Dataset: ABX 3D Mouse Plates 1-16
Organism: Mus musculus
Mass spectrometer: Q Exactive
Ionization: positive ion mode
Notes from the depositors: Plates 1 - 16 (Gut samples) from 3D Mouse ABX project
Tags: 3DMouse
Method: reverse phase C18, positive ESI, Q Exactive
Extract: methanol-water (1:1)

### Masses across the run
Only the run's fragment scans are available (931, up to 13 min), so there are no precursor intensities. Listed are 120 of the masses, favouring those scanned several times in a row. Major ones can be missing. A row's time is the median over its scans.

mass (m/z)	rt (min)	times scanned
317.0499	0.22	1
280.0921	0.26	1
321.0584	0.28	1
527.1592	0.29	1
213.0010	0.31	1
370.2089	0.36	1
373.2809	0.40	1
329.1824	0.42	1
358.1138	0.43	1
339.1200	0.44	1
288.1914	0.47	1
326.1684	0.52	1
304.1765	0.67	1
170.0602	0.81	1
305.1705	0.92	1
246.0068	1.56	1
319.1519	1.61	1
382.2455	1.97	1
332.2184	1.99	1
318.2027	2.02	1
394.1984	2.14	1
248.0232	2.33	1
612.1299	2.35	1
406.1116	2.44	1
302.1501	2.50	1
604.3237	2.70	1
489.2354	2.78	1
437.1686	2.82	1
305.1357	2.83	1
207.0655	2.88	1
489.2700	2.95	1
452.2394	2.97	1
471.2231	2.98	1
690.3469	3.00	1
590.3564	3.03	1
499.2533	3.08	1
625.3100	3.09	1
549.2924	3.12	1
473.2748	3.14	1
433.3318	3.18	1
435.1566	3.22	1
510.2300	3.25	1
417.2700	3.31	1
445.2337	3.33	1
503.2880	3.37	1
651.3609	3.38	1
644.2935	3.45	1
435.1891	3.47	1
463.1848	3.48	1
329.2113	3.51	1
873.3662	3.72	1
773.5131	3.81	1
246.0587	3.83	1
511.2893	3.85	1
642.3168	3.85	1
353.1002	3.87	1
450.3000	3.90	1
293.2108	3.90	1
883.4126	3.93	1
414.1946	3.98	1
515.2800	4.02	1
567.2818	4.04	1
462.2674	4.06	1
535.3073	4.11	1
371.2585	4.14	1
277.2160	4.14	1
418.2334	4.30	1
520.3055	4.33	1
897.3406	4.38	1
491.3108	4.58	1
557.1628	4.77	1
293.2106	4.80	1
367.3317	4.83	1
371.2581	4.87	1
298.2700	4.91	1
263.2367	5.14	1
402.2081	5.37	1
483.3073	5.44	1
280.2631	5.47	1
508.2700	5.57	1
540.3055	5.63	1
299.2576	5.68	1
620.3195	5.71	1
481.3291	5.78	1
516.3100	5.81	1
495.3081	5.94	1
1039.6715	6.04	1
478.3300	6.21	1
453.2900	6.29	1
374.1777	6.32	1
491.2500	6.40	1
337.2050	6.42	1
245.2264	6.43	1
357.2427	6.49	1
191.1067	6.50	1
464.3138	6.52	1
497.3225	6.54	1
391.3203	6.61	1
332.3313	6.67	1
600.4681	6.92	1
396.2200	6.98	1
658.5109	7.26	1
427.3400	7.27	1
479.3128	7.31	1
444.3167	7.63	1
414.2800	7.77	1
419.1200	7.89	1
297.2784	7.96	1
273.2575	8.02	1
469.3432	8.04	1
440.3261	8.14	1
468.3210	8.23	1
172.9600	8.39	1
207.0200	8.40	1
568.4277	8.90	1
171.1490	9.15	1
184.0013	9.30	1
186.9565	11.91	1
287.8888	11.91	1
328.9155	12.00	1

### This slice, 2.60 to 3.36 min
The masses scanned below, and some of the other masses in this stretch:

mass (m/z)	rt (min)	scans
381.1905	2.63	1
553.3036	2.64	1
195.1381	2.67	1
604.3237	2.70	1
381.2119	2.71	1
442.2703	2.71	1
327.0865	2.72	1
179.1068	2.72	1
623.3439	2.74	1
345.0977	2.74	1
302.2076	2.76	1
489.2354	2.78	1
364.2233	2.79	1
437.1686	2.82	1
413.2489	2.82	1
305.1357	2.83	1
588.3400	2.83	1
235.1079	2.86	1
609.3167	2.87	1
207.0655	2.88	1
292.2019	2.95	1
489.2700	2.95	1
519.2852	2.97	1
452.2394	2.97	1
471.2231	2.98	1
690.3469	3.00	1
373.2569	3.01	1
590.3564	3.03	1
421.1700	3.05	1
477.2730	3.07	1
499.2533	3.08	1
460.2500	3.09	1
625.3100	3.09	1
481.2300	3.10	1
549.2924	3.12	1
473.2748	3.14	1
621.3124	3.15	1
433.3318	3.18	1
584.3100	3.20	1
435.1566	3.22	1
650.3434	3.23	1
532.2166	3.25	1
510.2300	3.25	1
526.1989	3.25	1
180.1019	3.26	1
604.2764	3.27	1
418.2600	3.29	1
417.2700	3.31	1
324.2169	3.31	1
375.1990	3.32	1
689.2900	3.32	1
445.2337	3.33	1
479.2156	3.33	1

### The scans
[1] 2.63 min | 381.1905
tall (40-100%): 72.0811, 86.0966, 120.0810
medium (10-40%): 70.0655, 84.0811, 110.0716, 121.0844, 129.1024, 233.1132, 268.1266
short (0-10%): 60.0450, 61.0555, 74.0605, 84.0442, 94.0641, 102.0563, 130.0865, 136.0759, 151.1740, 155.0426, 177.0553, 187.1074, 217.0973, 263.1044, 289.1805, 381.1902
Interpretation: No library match. Formula: undetermined. Small ions: 120.0810 C8H10N+, 110.0716 C5H8N3+, 86.0966 C5H12N+, 72.0811 C4H10N+, 70.0655 C4H8N+.

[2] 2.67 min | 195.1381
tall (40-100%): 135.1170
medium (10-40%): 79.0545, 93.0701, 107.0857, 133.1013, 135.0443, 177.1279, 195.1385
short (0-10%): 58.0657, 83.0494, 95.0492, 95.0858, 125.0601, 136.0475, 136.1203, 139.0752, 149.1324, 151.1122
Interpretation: Fragment formulas: 135.1170 C10H15+, 93.0701 C7H9+, 79.0545 C6H7+. Composition C12H19O2+; not identified further. (p = 1.00)

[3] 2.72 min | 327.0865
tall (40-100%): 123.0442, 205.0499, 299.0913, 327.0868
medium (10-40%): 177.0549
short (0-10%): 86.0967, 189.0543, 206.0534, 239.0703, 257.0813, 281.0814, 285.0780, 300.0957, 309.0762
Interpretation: Fragments: 299.0913 C17H15O5+, 205.0499 C11H9O4+. Composition C18H15O6+; not identified further. (p = 0.99)

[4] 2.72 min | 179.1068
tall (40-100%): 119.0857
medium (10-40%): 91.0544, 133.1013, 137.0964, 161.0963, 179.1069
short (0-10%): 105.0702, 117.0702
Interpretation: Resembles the [M+H-H2O]+ spectrum of 3-hydroxy-4,6-nonadienoic acid (CCC=CC=CC(O)CC(=O)O, m/z 153.0910); the precursor differs by +C2H2. That gives C11H15O2+. Likely change: C2H2 more (two carbons and a double bond). Treat the relationship as a lead only.

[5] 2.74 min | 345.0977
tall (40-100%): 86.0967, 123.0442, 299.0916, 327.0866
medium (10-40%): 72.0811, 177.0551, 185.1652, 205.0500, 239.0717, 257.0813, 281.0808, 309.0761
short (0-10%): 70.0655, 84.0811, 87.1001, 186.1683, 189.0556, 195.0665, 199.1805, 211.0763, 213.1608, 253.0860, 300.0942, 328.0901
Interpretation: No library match. Tentative formulas, best first: C16H19ClN2NaO3+, score 0.13. Neutral losses: H2O to 327.0866, 2 H2O to 309.0761, CH2O2 to 299.0916. Small ions: 123.0442 C7H7O2+, 86.0967 C5H12N+, 72.0811 C4H10N+, 70.0655 C4H8N+.

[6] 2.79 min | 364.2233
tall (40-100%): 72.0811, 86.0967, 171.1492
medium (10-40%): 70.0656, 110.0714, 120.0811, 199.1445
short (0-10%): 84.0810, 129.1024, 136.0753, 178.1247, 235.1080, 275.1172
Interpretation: Peaks explained: 171.1492 C9H19N2O+, 86.0967 C5H12N+, 72.0811 C4H10N+. Likely formula C19H29N3O4 ([M+H]+, ion C19H30N3O4+). (p = 0.98). Class: Polypeptides.
Chance of each structure for C19H29N3O4 [M+H]+: 18% Val-Val-Phe, CC(C)C(N)C(=O)NC(C(=O)NC(Cc1ccccc1)C(=O)O)C(C)C; 82% other

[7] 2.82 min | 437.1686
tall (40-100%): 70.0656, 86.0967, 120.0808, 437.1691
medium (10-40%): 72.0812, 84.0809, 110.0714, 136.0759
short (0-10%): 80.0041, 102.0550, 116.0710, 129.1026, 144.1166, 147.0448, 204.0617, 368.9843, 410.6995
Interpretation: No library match. Formula: undetermined. Small ions: 120.0808 C8H10N+, 110.0714 C5H8N3+, 86.0967 C5H12N+, 72.0812 C4H10N+, 70.0656 C4H8N+.

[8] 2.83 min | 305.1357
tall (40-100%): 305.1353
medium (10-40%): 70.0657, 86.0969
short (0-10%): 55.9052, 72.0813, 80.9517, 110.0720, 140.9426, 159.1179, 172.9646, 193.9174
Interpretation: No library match. Formula: undetermined. Small ions: 86.0969 C5H12N+, 72.0813 C4H10N+, 70.0657 C4H8N+.

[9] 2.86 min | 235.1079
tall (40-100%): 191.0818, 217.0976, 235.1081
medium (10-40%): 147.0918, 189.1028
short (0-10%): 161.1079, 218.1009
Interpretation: Assigned ions: 217.0976 C12H13N2O2+, 191.0818 C10H11N2O2+. Tentatively 4-(2-hydroxyethyl)-6,7-dimethyl-1H-quinoxaline-2,3-dione, Cc1cc2[nH]c(=O)c(=O)n(CCO)c2cc1C (C12H14N2O3, [M+H]+). (p = 0.56).
Chance of each structure for C12H14N2O3 [M+H]+: 56% 4-(2-hydroxyethyl)-6,7-dimethyl-1H-quinoxaline-2,3-dione, Cc1cc2[nH]c(=O)c(=O)n(CCO)c2cc1C; 44% other

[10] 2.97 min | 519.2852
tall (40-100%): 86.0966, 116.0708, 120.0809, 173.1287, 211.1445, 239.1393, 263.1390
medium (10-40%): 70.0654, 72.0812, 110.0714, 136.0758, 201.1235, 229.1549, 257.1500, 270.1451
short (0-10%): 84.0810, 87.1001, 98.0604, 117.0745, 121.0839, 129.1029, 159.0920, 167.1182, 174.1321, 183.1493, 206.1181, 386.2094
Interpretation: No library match. Tentative formulas, best first: C31H39N2O5+, score 0.48. Small ions: 173.1287 C8H17N2O2+, 120.0809 C8H10N+, 116.0708 C5H10NO2+, 86.0966 C5H12N+, 70.0654 C4H8N+.

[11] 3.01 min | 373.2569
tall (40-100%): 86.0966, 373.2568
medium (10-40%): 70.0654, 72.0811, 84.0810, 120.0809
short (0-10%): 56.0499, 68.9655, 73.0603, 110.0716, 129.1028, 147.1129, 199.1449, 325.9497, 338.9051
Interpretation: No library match. Formula: undetermined. Small ions: 120.0809 C8H10N+, 86.0966 C5H12N+, 84.0810 C5H10N+, 72.0811 C4H10N+, 70.0654 C4H8N+.

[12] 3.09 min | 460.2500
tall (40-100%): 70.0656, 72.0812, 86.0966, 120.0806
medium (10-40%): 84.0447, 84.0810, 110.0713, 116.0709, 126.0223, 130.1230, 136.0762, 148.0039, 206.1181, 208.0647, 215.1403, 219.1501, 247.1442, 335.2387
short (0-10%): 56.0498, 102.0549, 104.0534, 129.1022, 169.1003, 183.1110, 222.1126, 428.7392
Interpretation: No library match. Formula: undetermined. Small ions: 120.0806 C8H10N+, 116.0709 C5H10NO2+, 86.0966 C5H12N+, 72.0812 C4H10N+, 70.0656 C4H8N+.

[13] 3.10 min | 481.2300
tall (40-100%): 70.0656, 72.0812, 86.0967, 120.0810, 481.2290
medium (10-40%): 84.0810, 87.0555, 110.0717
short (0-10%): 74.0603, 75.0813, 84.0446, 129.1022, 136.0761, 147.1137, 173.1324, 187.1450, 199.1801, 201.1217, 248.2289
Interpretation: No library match. Formula: undetermined. Small ions: 120.0810 C8H10N+, 110.0717 C5H8N3+, 86.0967 C5H12N+, 72.0812 C4H10N+, 70.0656 C4H8N+.

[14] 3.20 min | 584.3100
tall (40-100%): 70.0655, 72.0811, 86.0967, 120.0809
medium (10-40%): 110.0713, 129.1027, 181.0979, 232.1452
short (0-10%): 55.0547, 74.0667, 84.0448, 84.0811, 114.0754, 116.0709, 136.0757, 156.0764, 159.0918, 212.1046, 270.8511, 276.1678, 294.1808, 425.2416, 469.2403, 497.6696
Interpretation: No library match. Formula: undetermined. Small ions: 120.0809 C8H10N+, 110.0713 C5H8N3+, 86.0967 C5H12N+, 72.0811 C4H10N+, 70.0655 C4H8N+.

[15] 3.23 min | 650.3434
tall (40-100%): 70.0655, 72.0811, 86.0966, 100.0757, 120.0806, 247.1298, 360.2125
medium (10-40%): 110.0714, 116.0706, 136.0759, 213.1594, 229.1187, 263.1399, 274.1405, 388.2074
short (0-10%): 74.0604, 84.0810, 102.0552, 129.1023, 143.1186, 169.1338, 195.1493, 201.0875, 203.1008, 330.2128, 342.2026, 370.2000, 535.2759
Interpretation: Fragment formulas: 247.1298 C10H19N2O5+, 100.0757 C5H10NO+, 86.0966 C5H12N+, 72.0811 C4H10N+. Likely formula C31H47N5O10 ([M+H]+, ion C31H48N5O10+). (p = 0.73)

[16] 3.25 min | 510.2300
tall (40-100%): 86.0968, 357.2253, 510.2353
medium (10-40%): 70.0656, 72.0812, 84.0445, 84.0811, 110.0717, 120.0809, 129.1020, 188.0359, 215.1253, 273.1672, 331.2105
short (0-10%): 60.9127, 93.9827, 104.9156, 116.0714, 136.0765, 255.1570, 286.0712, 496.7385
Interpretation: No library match. Formula: undetermined. Small ions: 120.0809 C8H10N+, 86.0968 C5H12N+, 84.0811 C5H10N+, 72.0812 C4H10N+, 70.0656 C4H8N+.

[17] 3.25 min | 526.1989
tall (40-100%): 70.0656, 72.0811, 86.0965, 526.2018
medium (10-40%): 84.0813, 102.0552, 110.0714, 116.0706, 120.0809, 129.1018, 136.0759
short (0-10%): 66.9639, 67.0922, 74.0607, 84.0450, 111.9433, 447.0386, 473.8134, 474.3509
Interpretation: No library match. Tentative formulas, best first: C18H32N5O13+, score 0.24. Small ions: 136.0759 C8H10NO+, 86.0965 C5H12N+, 84.0813 C5H10N+, 72.0811 C4H10N+, 70.0656 C4H8N+.

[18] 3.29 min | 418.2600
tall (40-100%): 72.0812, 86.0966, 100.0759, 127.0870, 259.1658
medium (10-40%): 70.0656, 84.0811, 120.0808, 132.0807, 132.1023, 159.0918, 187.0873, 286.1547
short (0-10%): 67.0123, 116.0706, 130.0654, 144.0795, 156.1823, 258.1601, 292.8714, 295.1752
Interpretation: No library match. Formula: undetermined. Small ions: 159.0918 C10H11N2+, 127.0870 C6H11N2O+, 100.0759 C5H10NO+, 86.0966 C5H12N+, 72.0812 C4H10N+.

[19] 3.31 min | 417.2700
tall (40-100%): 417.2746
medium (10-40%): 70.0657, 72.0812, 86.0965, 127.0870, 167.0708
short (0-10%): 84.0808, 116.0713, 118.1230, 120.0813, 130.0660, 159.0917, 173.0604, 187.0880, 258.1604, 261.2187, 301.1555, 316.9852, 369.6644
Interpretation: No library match. Formula: undetermined. Small ions: 167.0708 C9H11O3+, 127.0870 C6H11N2O+, 86.0965 C5H12N+, 72.0812 C4H10N+, 70.0657 C4H8N+.

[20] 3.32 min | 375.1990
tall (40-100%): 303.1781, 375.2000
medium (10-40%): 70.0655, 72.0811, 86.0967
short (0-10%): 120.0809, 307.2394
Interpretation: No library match. Formula: undetermined. Small ions: 120.0809 C8H10N+, 86.0967 C5H12N+, 72.0811 C4H10N+, 70.0655 C4H8N+.

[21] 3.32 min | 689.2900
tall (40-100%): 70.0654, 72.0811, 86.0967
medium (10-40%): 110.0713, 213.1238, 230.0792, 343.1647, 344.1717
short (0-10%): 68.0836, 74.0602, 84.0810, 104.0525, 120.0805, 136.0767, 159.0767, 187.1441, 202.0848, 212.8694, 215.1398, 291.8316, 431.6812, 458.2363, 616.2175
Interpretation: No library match. Formula: undetermined. Small ions: 110.0713 C5H8N3+, 86.0967 C5H12N+, 84.0810 C5H10N+, 72.0811 C4H10N+, 70.0654 C4H8N+.

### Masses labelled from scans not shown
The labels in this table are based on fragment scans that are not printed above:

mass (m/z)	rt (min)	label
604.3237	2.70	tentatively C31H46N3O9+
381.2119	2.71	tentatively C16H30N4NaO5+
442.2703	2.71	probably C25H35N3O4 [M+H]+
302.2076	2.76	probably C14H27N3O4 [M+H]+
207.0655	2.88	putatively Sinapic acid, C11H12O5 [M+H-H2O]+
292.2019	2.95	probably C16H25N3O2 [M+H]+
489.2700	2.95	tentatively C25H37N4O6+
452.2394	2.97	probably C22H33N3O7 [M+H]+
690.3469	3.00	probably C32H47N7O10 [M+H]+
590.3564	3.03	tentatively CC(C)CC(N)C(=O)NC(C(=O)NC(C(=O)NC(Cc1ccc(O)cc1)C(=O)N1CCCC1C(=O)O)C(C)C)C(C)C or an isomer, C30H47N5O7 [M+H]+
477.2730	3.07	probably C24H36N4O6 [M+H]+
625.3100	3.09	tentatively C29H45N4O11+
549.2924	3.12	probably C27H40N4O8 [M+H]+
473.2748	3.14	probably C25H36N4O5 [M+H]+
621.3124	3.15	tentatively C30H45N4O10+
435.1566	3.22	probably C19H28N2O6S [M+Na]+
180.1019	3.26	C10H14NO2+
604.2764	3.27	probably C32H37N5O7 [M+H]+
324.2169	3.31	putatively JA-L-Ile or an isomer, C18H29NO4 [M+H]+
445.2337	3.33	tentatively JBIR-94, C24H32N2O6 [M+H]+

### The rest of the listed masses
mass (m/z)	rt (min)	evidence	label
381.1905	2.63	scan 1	not assigned
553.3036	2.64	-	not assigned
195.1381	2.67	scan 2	C12H19O2+
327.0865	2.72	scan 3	C18H15O6+
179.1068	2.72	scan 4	C11H15O2+
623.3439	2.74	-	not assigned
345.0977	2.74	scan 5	not assigned
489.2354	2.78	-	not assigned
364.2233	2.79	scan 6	probably C19H29N3O4 [M+H]+
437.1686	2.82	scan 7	not assigned
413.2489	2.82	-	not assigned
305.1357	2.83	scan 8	not assigned
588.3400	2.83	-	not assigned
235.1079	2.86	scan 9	tentatively 4-(2-hydroxyethyl)-6,7-dimethyl-1H-quinoxaline-2,3-dione, C12H14N2O3 [M+H]+
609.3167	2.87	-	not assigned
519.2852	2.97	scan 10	not assigned
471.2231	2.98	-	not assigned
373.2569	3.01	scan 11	not assigned
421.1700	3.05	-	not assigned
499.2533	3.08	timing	probably [M+Na]+ of the molecule that gives 477.2730 (C24H36N4O6)
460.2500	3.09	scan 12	not assigned
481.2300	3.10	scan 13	not assigned
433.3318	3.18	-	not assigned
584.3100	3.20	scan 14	not assigned
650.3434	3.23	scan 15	probably C31H47N5O10 [M+H]+
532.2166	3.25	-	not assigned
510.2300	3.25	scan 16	not assigned
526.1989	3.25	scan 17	not assigned
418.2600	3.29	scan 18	not assigned
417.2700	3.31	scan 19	not assigned
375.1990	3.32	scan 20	not assigned
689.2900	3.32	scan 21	not assigned
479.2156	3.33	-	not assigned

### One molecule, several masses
- At 3.07 min, 2 masses probably come from one molecule, C24H36N4O6: 477.2730 [M+H]+ and 499.2533 [M+Na]+.